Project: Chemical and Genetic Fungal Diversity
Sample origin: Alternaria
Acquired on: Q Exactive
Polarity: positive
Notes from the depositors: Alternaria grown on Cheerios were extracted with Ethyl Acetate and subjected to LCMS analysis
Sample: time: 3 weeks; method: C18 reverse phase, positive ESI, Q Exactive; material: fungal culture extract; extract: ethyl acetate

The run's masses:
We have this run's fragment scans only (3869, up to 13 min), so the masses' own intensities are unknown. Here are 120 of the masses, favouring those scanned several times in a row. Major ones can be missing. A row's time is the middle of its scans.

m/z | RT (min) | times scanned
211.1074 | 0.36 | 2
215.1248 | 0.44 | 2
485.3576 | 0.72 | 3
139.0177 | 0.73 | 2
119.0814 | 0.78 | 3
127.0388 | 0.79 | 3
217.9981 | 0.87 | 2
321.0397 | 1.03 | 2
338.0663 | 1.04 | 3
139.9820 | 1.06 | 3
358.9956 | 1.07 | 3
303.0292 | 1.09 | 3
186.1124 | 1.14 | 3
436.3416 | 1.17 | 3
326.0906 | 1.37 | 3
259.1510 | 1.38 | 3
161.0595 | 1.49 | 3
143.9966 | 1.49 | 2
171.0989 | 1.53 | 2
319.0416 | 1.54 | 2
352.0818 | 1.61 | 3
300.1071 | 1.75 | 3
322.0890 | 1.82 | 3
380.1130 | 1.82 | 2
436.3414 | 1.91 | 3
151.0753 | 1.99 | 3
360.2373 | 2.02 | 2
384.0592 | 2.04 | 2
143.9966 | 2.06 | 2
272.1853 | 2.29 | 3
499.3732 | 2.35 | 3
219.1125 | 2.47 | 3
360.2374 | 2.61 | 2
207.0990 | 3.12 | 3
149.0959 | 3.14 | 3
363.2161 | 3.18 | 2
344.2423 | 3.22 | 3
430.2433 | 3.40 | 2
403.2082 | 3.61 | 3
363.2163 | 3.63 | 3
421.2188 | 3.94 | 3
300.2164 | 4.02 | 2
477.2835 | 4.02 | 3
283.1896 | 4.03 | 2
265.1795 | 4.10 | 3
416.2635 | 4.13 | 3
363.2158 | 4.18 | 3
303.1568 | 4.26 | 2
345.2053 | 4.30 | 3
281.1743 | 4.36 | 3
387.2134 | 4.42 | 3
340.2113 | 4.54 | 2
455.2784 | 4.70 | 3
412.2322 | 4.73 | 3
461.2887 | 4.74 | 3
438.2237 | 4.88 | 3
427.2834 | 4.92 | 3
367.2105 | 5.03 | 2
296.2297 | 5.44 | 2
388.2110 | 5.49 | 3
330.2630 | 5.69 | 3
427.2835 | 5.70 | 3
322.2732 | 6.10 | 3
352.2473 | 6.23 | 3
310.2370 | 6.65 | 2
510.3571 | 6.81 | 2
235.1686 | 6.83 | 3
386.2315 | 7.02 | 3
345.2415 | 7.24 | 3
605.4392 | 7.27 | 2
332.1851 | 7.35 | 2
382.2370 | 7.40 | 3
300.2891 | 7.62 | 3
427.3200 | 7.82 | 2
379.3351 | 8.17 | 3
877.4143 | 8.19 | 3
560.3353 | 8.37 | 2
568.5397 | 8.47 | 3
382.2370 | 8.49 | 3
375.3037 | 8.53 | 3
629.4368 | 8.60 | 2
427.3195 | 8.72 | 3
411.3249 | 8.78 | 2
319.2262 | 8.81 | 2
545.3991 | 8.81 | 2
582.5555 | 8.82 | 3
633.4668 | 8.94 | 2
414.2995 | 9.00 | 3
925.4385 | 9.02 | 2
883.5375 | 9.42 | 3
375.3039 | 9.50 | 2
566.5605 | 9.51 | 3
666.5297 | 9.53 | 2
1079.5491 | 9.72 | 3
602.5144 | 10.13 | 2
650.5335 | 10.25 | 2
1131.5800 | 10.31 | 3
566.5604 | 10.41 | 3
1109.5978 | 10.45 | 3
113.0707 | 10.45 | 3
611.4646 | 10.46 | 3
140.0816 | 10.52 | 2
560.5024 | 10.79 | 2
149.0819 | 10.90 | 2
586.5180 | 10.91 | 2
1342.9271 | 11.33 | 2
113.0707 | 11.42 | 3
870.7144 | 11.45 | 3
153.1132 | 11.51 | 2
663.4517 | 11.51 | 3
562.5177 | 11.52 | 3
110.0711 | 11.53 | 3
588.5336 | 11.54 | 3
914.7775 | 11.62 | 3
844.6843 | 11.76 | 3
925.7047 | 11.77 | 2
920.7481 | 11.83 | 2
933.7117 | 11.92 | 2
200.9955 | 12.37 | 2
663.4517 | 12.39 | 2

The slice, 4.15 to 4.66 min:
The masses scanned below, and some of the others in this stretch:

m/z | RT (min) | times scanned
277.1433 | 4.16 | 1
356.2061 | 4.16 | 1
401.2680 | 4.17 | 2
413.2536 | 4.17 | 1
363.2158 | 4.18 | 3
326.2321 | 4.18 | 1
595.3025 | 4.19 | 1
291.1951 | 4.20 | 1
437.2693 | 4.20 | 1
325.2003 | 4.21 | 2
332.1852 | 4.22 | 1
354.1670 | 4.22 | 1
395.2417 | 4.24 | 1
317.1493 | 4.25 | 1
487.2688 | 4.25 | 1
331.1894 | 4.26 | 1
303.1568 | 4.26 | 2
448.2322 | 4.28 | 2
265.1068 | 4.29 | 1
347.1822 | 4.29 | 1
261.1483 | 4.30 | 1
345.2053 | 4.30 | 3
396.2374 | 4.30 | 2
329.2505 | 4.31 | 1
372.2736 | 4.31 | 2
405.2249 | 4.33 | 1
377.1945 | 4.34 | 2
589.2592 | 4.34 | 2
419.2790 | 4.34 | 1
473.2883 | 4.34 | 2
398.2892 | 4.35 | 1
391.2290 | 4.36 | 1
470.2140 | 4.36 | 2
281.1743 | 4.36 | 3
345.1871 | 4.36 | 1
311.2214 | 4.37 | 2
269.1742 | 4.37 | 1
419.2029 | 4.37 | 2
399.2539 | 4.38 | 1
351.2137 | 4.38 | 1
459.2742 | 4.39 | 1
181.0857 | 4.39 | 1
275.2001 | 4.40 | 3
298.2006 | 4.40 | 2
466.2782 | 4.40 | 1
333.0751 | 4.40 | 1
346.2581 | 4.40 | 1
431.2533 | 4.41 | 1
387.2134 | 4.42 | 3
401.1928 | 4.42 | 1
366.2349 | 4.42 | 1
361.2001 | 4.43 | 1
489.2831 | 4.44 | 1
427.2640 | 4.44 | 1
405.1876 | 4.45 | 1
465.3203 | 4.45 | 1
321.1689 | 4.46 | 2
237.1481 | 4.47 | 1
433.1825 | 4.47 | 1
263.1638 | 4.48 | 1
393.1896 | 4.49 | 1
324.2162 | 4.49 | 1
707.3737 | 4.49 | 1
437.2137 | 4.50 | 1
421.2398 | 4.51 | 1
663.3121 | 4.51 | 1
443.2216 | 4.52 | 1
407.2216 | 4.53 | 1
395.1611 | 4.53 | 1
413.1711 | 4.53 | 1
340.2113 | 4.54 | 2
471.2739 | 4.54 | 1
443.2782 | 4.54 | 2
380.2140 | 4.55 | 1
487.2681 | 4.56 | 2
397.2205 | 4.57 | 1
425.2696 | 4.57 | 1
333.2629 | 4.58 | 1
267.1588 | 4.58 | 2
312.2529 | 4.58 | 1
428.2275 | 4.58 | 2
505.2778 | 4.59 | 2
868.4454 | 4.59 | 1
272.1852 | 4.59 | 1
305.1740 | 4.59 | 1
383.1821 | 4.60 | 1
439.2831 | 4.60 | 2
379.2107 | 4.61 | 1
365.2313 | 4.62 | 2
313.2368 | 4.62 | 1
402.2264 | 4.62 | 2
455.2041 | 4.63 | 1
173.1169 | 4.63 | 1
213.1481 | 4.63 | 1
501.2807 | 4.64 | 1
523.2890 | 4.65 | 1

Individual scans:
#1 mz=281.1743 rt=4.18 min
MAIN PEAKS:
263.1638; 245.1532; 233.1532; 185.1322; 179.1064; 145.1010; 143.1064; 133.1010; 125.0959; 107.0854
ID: The ion is C16H25O4+.
Peak formulas, by exact mass:
- 107.0854 C8H11+
- 125.0959 C8H13O+
- 133.1010 C10H13+
- 143.1064 C8H15O2+
- 145.1010 C11H13+
- 179.1064 C11H15O2+
- 185.1322 C14H17+
- 233.1532 C15H21O2+
- 245.1532 C16H21O2+
- 263.1638 C16H23O3+

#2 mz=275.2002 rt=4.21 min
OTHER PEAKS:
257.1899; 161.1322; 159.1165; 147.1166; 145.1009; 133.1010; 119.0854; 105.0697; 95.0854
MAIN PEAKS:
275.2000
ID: The ion is C18H27O2+.
Peak formulas, by exact mass:
- 95.0854 C7H11+
- 105.0697 C8H9+
- 119.0854 C9H11+
- 133.1010 C10H13+
- 145.1009 C11H13+
- 147.1166 C11H15+
- 159.1165 C12H15+
- 161.1322 C12H17+
- 257.1899 C18H25O+
- 275.2000 C18H27O2+ (precursor)

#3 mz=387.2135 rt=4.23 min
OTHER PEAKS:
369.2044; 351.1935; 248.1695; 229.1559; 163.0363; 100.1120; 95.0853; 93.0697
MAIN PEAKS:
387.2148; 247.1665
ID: Likely formula C21H32O5 ([M+Na]+, ion C21H32NaO5+).
Peak formulas, by exact mass:
- 93.0697 C7H9+
- 95.0853 C7H11+
- 163.0363 C7H8NaO3+
- 229.1559 C14H22NaO+
- 247.1665 C14H24NaO2+
- 387.2148 C21H32NaO5+ (precursor)

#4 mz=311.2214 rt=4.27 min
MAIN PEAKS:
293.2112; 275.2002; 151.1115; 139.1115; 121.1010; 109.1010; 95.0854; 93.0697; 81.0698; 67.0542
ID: The ion is C18H31O4+.
Peak formulas, by exact mass:
- 67.0542 C5H7+
- 81.0698 C6H9+
- 93.0697 C7H9+
- 95.0854 C7H11+
- 109.1010 C8H13+
- 139.1115 C9H15O+
- 151.1115 C10H15O+
- 275.2002 C18H27O2+
- 293.2112 C18H29O3+

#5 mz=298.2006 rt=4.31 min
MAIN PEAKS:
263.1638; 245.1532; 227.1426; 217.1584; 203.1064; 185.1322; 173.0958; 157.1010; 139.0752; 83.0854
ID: Likely formula C16H24O4 ([M+NH4]+, ion C16H28NO4+).
Peak formulas, by exact mass:
- 83.0854 C6H11+
- 139.0752 C8H11O2+
- 157.1010 C12H13+
- 185.1322 C14H17+
- 203.1064 C13H15O2+
- 217.1584 C15H21O+
- 227.1426 C16H19O+
- 245.1532 C16H21O2+
- 263.1638 C16H23O3+

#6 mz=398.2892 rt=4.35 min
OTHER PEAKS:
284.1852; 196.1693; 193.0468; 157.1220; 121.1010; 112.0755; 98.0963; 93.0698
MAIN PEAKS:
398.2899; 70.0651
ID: Ion formula probably C22H40NO5+.
Peak formulas, by exact mass:
- 70.0651 C4H8N+
- 93.0698 C7H9+
- 98.0963 C6H12N+
- 112.0755 C6H10NO+
- 157.1220 C9H17O2+
- 196.1693 C12H22NO+
- 284.1852 C15H26NO4+
- 398.2899 C22H40NO5+ (precursor)

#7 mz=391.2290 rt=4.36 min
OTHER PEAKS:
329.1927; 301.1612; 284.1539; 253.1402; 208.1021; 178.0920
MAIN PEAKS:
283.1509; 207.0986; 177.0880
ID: Neutral formula C15H30N6O6 ([M+H]+); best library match Hexa(methoxymethyl)melamine, SMILES O(C)CN(COC)c1nc(N(COC)COC)nc(N(COC)COC)n1.
Peak formulas, by exact mass:
- 177.0880 C7H9N6+
- 207.0986 C8H11N6O+
- 301.1612 C11H21N6O4+
- 329.1927 C13H25N6O4+

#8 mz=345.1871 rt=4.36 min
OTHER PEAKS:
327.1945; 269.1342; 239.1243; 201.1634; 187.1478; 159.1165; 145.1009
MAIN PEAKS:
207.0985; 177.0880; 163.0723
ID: Ion formula probably C13H25N6O5+. This ion alone may not settle the call.
Peak formulas, by exact mass:
- 163.0723 C6H7N6+
- 177.0880 C7H9N6+
- 239.1243 C9H15N6O2+

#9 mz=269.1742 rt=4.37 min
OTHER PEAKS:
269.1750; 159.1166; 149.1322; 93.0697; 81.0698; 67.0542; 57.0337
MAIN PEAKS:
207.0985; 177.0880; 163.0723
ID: Ion formula probably C15H25O4+. Much of the strong signal is not assigned to this ion.

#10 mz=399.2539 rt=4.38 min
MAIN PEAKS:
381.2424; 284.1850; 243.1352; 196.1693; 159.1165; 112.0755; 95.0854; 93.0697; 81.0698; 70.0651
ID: Mass differences fit H2O to 381.2424. Fragments with one fitting formula: 159.1165 C12H15+, 112.0755 C6H10NO+, 95.0854 C7H11+, 93.0697 C7H9+, 81.0698 C6H9+, 70.0651 C4H8N+. Commonly read as 70.0651 (proline immonium), though other structures fit.

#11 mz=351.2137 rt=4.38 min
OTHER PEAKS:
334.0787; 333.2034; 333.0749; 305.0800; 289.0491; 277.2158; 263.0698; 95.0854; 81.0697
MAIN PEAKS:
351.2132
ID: Likely formula C18H32O5 ([M+Na]+, ion C18H32NaO5+).

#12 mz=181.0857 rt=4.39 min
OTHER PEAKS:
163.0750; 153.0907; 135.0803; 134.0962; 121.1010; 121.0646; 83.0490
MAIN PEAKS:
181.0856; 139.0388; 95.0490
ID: Likely formula C10H12O3 ([M+H]+, ion C10H13O3+).
Peak formulas, by exact mass:
- 83.0490 C5H7O+
- 95.0490 C6H7O+
- 121.0646 C8H9O+
- 135.0803 C9H11O+
- 139.0388 C7H7O3+
- 153.0907 C9H13O2+
- 163.0750 C10H11O2+
- 181.0856 C10H13O3+ (precursor)

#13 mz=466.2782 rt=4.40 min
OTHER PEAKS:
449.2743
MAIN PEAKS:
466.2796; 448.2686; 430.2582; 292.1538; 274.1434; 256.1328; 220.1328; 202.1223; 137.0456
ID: Ion formula probably C25H40NO7+. This scan alone may not settle the call.
Peak formulas, by exact mass:
- 202.1223 C13H16NO+
- 220.1328 C13H18NO2+
- 256.1328 C16H18NO2+
- 274.1434 C16H20NO3+
- 292.1538 C16H22NO4+
- 430.2582 C25H36NO5+
- 448.2686 C25H38NO6+
- 466.2796 C25H40NO7+ (precursor)

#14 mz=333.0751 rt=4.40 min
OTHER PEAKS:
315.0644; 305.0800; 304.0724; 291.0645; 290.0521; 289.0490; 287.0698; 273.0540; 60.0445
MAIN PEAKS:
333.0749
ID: The ion is C20H13O5+.
Peak formulas, by exact mass:
- 287.0698 C19H11O3+
- 291.0645 C18H11O4+
- 304.0724 C19H12O4+•
- 305.0800 C19H13O4+
- 315.0644 C20H11O4+
- 333.0749 C20H13O5+ (precursor)
Structure candidates for C20H12O5 [M+H]+, most likely first:
- O=C1CCC(O)=c2c1c(O)cc1c3ccc(O)c4c3-c(ccc4=O)c21 22%
- 1,4,9-trihydroxy-1,2-dihydroperylene-3,10-dione, O=c1ccc2c3c(c4ccc(O)c5c(=O)ccc2c45)C(O)CC(O)=c13 20%
- Halenaquinone, CC12CCC(=O)c3coc(c31)C(=O)c1cc3c(cc12)C(=O)C=CC3=O 7%
- none of these 51%

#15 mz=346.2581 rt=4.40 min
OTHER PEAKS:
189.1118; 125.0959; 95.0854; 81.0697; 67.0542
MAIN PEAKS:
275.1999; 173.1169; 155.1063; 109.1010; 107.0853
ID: Comes out with scan 11, and together they fit one molecule, C18H32O5, as [M+Na]+ there and [M+NH4]+ here. So this ion is probably C18H36NO5+.
Peak formulas, by exact mass:
- 67.0542 C5H7+
- 81.0697 C6H9+
- 95.0854 C7H11+
- 107.0853 C8H11+
- 109.1010 C8H13+
- 125.0959 C8H13O+
- 155.1063 C9H15O2+
- 173.1169 C9H17O3+
- 189.1118 C9H17O4+
- 275.1999 C18H27O2+

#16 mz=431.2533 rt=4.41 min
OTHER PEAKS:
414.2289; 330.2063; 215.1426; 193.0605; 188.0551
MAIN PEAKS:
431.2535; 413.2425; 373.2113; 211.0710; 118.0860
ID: Likely formula C24H34N2O5 ([M+H]+, ion C24H35N2O5+).
Peak formulas, by exact mass:
- 118.0860 C5H12NO2+
- 188.0551 C7H10NO5+
- 193.0605 C9H9N2O3+
- 211.0710 C9H11N2O4+
- 215.1426 C15H19O+
- 330.2063 C20H28NO3+
- 373.2113 C21H29N2O4+
- 413.2425 C24H33N2O4+
- 431.2535 C24H35N2O5+ (precursor)

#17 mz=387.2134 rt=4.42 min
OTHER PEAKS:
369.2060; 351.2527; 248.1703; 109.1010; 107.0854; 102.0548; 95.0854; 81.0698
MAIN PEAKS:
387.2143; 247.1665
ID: Ion formula probably C21H32NaO5+.
Peak formulas, by exact mass:
- 81.0698 C6H9+
- 95.0854 C7H11+
- 107.0854 C8H11+
- 109.1010 C8H13+
- 247.1665 C14H24NaO2+
- 387.2143 C21H32NaO5+ (precursor)

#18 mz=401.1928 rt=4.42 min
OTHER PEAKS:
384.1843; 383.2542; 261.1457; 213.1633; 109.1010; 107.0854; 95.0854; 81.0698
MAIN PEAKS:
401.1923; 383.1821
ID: Likely formula C21H30O6 ([M+Na]+, ion C21H30NaO6+).
Peak formulas, by exact mass:
- 81.0698 C6H9+
- 95.0854 C7H11+
- 107.0854 C8H11+
- 109.1010 C8H13+
- 213.1633 C16H21+
- 261.1457 C14H22NaO3+
- 383.1821 C21H28NaO5+
- 401.1923 C21H30NaO6+ (precursor)

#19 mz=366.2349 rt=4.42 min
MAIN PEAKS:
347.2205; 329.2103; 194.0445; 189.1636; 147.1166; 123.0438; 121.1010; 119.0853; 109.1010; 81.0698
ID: Likely formula C21H32O5 ([M+H]+, ion C21H33O5+). What was isolated is the M+1 isotope of that ion.

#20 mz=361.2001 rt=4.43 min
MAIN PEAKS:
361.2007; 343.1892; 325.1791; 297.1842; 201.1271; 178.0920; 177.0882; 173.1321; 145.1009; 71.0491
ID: The ion is C21H29O5+.
Peak formulas, by exact mass:
- 71.0491 C4H7O+
- 145.1009 C11H13+
- 173.1321 C13H17+
- 201.1271 C14H17O+
- 297.1842 C20H25O2+
- 325.1791 C21H25O3+
- 343.1892 C21H27O4+
- 361.2007 C21H29O5+ (precursor)

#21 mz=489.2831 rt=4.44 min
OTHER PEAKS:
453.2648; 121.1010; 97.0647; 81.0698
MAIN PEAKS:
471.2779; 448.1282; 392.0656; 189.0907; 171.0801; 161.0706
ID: Ion formula probably C28H41O7+. This scan alone may not settle the call.
Peak formulas, by exact mass:
- 81.0698 C6H9+
- 97.0647 C6H9O+
- 171.0801 C12H11O+
- 189.0907 C12H13O2+

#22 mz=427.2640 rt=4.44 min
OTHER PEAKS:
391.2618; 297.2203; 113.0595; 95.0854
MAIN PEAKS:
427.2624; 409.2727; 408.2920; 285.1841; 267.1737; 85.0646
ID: Fragments with one fitting formula: 113.0595 C6H9O2+, 95.0854 C7H11+, 85.0646 C5H9O+.

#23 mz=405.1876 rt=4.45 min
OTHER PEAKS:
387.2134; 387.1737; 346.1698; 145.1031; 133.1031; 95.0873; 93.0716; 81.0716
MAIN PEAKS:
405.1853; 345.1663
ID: Ion formula probably C20H30NaO7+. This scan alone may not settle the call.
Peak formulas, by exact mass:
- 345.1663 C18H26NaO5+
- 405.1853 C20H30NaO7+ (precursor)

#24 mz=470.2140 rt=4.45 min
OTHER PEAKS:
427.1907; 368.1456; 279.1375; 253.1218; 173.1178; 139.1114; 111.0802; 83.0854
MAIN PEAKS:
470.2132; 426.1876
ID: Ion formula probably C24H33NNaO7+. This scan alone may not settle the call.
Peak formulas, by exact mass:
- 83.0854 C6H11+
- 111.0802 C7H11O+
- 139.1114 C9H15O+
- 173.1178 C9H17O3+
- 253.1218 C17H17O2+
- 279.1375 C19H19O2+
- 368.1456 C19H23NNaO5+
- 426.1876 C22H29NNaO6+
- 470.2132 C24H33NNaO7+ (precursor)

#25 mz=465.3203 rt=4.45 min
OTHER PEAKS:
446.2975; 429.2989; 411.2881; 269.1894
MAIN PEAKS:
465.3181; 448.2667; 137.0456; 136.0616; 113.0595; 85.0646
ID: Ion formula probably C27H45O6+.

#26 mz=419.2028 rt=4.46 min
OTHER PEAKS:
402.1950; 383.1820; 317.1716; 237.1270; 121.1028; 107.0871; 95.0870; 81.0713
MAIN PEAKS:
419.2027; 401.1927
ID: Likely formula C21H32O7 ([M+Na]+, ion C21H32NaO7+). This scan alone may not settle the call.
Peak formulas, by exact mass:
- 317.1716 C17H26NaO4+
- 401.1927 C21H30NaO6+
- 419.2027 C21H32NaO7+ (precursor)

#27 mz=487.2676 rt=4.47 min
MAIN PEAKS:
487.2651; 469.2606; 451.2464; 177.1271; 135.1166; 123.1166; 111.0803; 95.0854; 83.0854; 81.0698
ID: Mass differences fit 2 H2O to 451.2464. Fragments with one fitting formula: 135.1166 C10H15+, 123.1166 C9H15+, 111.0803 C7H11O+, 95.0854 C7H11+, 83.0854 C6H11+, 81.0698 C6H9+.

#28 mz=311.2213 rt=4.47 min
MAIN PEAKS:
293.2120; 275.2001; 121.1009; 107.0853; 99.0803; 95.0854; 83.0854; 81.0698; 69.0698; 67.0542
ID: Mass differences fit H2O to 293.2120, 2 H2O to 275.2001. Fragments with one fitting formula: 107.0853 C8H11+, 99.0803 C6H11O+, 95.0854 C7H11+, 83.0854 C6H11+, 81.0698 C6H9+, 69.0698 C5H9+, 67.0542 C5H7+.

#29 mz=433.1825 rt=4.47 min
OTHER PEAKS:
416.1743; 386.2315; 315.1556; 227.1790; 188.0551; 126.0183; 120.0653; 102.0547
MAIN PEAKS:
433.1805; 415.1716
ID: Ion formula probably C21H30NaO8+.
Peak formulas, by exact mass:
- 315.1556 C17H24NaO4+
- 415.1716 C21H28NaO7+
- 433.1805 C21H30NaO8+ (precursor)

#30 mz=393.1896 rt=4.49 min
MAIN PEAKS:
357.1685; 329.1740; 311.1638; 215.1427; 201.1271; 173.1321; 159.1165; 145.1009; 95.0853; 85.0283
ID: The ion is C21H29O7+.
Peak formulas, by exact mass:
- 85.0283 C4H5O2+
- 95.0853 C7H11+
- 145.1009 C11H13+
- 159.1165 C12H15+
- 173.1321 C13H17+
- 201.1271 C14H17O+
- 215.1427 C15H19O+
- 311.1638 C20H23O3+
- 329.1740 C20H25O4+
- 357.1685 C21H25O5+

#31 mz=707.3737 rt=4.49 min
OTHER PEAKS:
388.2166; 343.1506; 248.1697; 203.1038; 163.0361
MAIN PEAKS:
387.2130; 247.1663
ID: Candidate ion formulas, none certain: C39H56NaO10+, score 0.15.

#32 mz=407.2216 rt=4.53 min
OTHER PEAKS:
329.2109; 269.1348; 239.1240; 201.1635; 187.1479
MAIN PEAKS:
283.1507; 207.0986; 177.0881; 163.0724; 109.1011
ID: Fragments with one fitting formula: 109.1011 C8H13+.

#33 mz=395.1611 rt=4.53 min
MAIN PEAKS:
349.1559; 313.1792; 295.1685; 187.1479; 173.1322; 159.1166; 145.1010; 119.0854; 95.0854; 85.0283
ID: Candidate ion formulas, none certain: C20H28O6P+, score 0.33. Mass differences fit CH2O2 to 349.1559. Fragments with one fitting formula: 173.1322 C13H17+, 159.1166 C12H15+, 145.1010 C11H13+, 119.0854 C9H11+, 95.0854 C7H11+, 85.0283 C4H5O2+.

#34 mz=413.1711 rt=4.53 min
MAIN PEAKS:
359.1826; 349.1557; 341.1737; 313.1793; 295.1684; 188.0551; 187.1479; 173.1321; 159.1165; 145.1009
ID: Mass differences fit CH2O2 + H2O to 349.1557. Fragments with one fitting formula: 173.1321 C13H17+, 159.1165 C12H15+, 145.1009 C11H13+.

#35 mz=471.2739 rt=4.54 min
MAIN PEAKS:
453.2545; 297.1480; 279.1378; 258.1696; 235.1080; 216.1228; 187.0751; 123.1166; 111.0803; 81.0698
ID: Likely formula C28H38O6 ([M+H]+, ion C28H39O6+). This scan alone may not settle the call.
Peak formulas, by exact mass:
- 81.0698 C6H9+
- 111.0803 C7H11O+
- 123.1166 C9H15+
- 187.0751 C12H11O2+
- 279.1378 C19H19O2+
- 297.1480 C19H21O3+
Structure candidates for C28H38O6 [M+H]+, most likely first:
- Asperfloketal B, Cc1c2c(cc3c1C(O)C1OC(=O)CC4C(C)C5OC3(OC5C(C)C(C)C)C41C)CC(O)CC2 13%
- Asperfloketal A, Cc1c2c(cc3c1C(O)C1OC(=O)CC4C(C)C5OC3(OC5C(C)C(C)C)C41C)CCC(O)C2 11%
- CC1C(O)C2(OC1(C)C)OC13CCC(C2C)C1(C)C(O)C=C1C3=CC(=O)C2CC(=O)CCC12C 9%
- Blazeispirol V1, CC1C(O)C2(OC1(C)C)OC13CCC(C2C)C1(C)C=CC1=C3C(O)C(O)C2=CC(=O)CCC21C 7%
- none of these 60%

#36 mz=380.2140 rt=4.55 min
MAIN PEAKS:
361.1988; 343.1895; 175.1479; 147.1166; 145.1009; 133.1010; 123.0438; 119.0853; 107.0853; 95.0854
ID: The ion is C21H31O6+. What was isolated is the M+1 isotope of that ion.

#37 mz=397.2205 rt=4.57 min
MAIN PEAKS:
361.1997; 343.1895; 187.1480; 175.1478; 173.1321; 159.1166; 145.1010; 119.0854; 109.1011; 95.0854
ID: Ion formula probably C21H33O7+. This ion alone may not settle the call.
Peak formulas, by exact mass:
- 95.0854 C7H11+
- 109.1011 C8H13+
- 119.0854 C9H11+
- 145.1010 C11H13+
- 159.1166 C12H15+
- 173.1321 C13H17+
- 175.1478 C13H19+
- 187.1480 C14H19+
- 343.1895 C21H27O4+
- 361.1997 C21H29O5+

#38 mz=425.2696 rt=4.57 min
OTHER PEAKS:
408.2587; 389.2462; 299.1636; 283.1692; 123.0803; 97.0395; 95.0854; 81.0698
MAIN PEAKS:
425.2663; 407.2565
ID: Ion formula probably C27H37O4+. This scan alone may not settle the call.
Peak formulas, by exact mass:
- 81.0698 C6H9+
- 95.0854 C7H11+
- 123.0803 C8H11O+
- 283.1692 C19H23O2+
- 299.1636 C19H23O3+
- 389.2462 C27H33O2+
- 407.2565 C27H35O3+
- 425.2663 C27H37O4+ (precursor)

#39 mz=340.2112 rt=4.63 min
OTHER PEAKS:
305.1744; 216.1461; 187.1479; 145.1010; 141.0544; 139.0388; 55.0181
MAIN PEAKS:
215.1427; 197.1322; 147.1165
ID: The ion is C18H30NO5+.
Peak formulas, by exact mass:
- 55.0181 C3H3O+
- 139.0388 C7H7O3+
- 141.0544 C7H9O3+
- 145.1010 C11H13+
- 147.1165 C11H15+
- 187.1479 C14H19+
- 197.1322 C15H17+
- 215.1427 C15H19O+
- 305.1744 C18H25O4+

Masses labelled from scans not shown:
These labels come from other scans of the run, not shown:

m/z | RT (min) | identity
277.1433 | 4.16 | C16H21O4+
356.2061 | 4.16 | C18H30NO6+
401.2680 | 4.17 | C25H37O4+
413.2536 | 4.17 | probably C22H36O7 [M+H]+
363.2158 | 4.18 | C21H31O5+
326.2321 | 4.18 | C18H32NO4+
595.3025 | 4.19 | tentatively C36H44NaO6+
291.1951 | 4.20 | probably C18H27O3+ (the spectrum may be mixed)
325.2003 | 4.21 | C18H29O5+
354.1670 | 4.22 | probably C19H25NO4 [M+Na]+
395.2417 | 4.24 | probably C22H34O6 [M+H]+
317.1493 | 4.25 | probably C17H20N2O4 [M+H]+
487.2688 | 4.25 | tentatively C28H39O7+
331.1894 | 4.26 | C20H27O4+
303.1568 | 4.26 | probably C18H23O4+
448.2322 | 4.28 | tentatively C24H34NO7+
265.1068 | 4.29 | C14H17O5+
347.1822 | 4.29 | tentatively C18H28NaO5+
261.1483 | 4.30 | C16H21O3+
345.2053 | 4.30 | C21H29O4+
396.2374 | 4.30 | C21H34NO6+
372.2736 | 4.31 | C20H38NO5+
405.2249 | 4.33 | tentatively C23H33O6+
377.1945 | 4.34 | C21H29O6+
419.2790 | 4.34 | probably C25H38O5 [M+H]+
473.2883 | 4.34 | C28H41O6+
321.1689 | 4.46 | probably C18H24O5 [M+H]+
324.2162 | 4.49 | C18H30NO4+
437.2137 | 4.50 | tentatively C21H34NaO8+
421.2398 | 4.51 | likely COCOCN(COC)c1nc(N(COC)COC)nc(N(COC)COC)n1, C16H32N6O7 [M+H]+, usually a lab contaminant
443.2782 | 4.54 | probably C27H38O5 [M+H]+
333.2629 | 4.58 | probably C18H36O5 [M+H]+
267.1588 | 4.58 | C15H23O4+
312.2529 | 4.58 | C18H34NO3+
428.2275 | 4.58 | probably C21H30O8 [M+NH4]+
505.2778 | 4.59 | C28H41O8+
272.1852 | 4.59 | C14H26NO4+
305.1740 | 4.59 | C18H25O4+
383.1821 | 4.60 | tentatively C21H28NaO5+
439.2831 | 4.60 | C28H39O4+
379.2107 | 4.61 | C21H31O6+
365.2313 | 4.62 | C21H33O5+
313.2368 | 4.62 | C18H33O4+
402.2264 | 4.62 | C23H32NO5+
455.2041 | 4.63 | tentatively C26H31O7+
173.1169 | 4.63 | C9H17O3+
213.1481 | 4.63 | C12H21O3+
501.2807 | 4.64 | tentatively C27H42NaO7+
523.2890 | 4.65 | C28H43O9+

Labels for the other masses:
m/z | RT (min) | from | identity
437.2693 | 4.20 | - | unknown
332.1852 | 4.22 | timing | probably [M+H]+ of the molecule that gives 354.1670 (C19H25NO4)
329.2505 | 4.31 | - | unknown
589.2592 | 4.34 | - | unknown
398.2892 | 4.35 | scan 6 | tentatively C22H40NO5+
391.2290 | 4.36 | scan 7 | putatively Hexa(methoxymethyl)melamine, C15H30N6O6 [M+H]+, usually a lab contaminant
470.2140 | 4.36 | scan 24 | tentatively C24H33NNaO7+
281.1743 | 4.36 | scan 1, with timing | probably [M+H]+ of the molecule that gives 298.2006 (C16H24O4)
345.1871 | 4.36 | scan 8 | tentatively C13H25N6O5+
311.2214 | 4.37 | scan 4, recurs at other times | C18H31O4+ (perhaps background, or a peak's tail)
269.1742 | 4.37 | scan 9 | tentatively C15H25O4+ (the spectrum may be mixed)
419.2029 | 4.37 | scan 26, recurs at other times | probably C21H32O7 [M+Na]+ (perhaps background, or a peak's tail)
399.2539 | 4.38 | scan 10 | unknown
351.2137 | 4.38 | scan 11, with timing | probably [M+Na]+ of the molecule that gives 346.2581 (C18H32O5)
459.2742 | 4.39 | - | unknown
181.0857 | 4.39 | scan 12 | probably C10H12O3 [M+H]+
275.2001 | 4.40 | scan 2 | C18H27O2+
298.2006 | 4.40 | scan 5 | probably C16H24O4 [M+NH4]+
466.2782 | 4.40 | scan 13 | tentatively C25H40NO7+
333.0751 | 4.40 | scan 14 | C20H13O5+
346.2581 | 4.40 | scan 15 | probably C18H32O5 [M+NH4]+
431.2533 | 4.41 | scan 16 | probably C24H34N2O5 [M+H]+
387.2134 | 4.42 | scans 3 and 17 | probably C21H32O5 [M+Na]+
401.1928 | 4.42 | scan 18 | probably C21H30O6 [M+Na]+
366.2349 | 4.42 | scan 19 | perhaps an isotope peak of C21H33O5+
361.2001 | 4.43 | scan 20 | C21H29O5+
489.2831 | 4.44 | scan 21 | tentatively C28H41O7+
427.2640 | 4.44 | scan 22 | unknown
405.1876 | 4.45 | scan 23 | tentatively C20H30NaO7+
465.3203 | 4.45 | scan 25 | tentatively C27H45O6+
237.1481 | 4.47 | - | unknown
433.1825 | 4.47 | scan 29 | tentatively C21H30NaO8+
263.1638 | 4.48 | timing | probably [M+H-H2O]+ of the molecule that gives 298.2006 (C16H24O4)
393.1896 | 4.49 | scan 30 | C21H29O7+
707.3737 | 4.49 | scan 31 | unknown
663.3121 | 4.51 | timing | probably [2M+Na]+ of the molecule that gives 321.1689 (C18H24O5)
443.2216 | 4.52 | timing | probably [M+Na]+ of the molecule that gives 421.2398 (likely COCOCN(COC)c1nc(N(COC)COC)nc(N(COC)COC)n1), usually a lab contaminant
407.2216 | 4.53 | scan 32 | unknown
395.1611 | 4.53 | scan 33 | unknown
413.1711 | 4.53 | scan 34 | unknown
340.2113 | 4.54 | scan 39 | C18H30NO5+
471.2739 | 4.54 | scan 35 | probably C28H38O6 [M+H]+
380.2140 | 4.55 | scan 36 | perhaps an isotope peak of C21H31O6+
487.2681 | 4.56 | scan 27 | unknown
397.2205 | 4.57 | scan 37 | tentatively C21H33O7+
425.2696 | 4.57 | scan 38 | tentatively C27H37O4+
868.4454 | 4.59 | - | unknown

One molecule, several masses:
- At 4.22 min, 2 masses probably come from one molecule, C19H25NO4: 354.1670 [M+Na]+ and 332.1852 [M+H]+.
- At 4.40 min, 3 masses probably come from one molecule, C16H24O4: 298.2006 [M+NH4]+, 281.1743 [M+H]+ and 263.1638 [M+H-H2O]+.
- At 4.40 min, 2 masses probably come from one molecule, C18H32O5: 346.2581 [M+NH4]+ and 351.2137 [M+Na]+.
- At 4.46 min, 2 masses probably come from one molecule, C18H24O5: 321.1689 [M+H]+ and 663.3121 [2M+Na]+.
- At 4.51 min, 2 masses probably come from one molecule, likely COCOCN(COC)c1nc(N(COC)COC)nc(N(COC)COC)n1 (C16H32N6O7), usually a lab contaminant: 421.2398 [M+H]+ and 443.2216 [M+Na]+.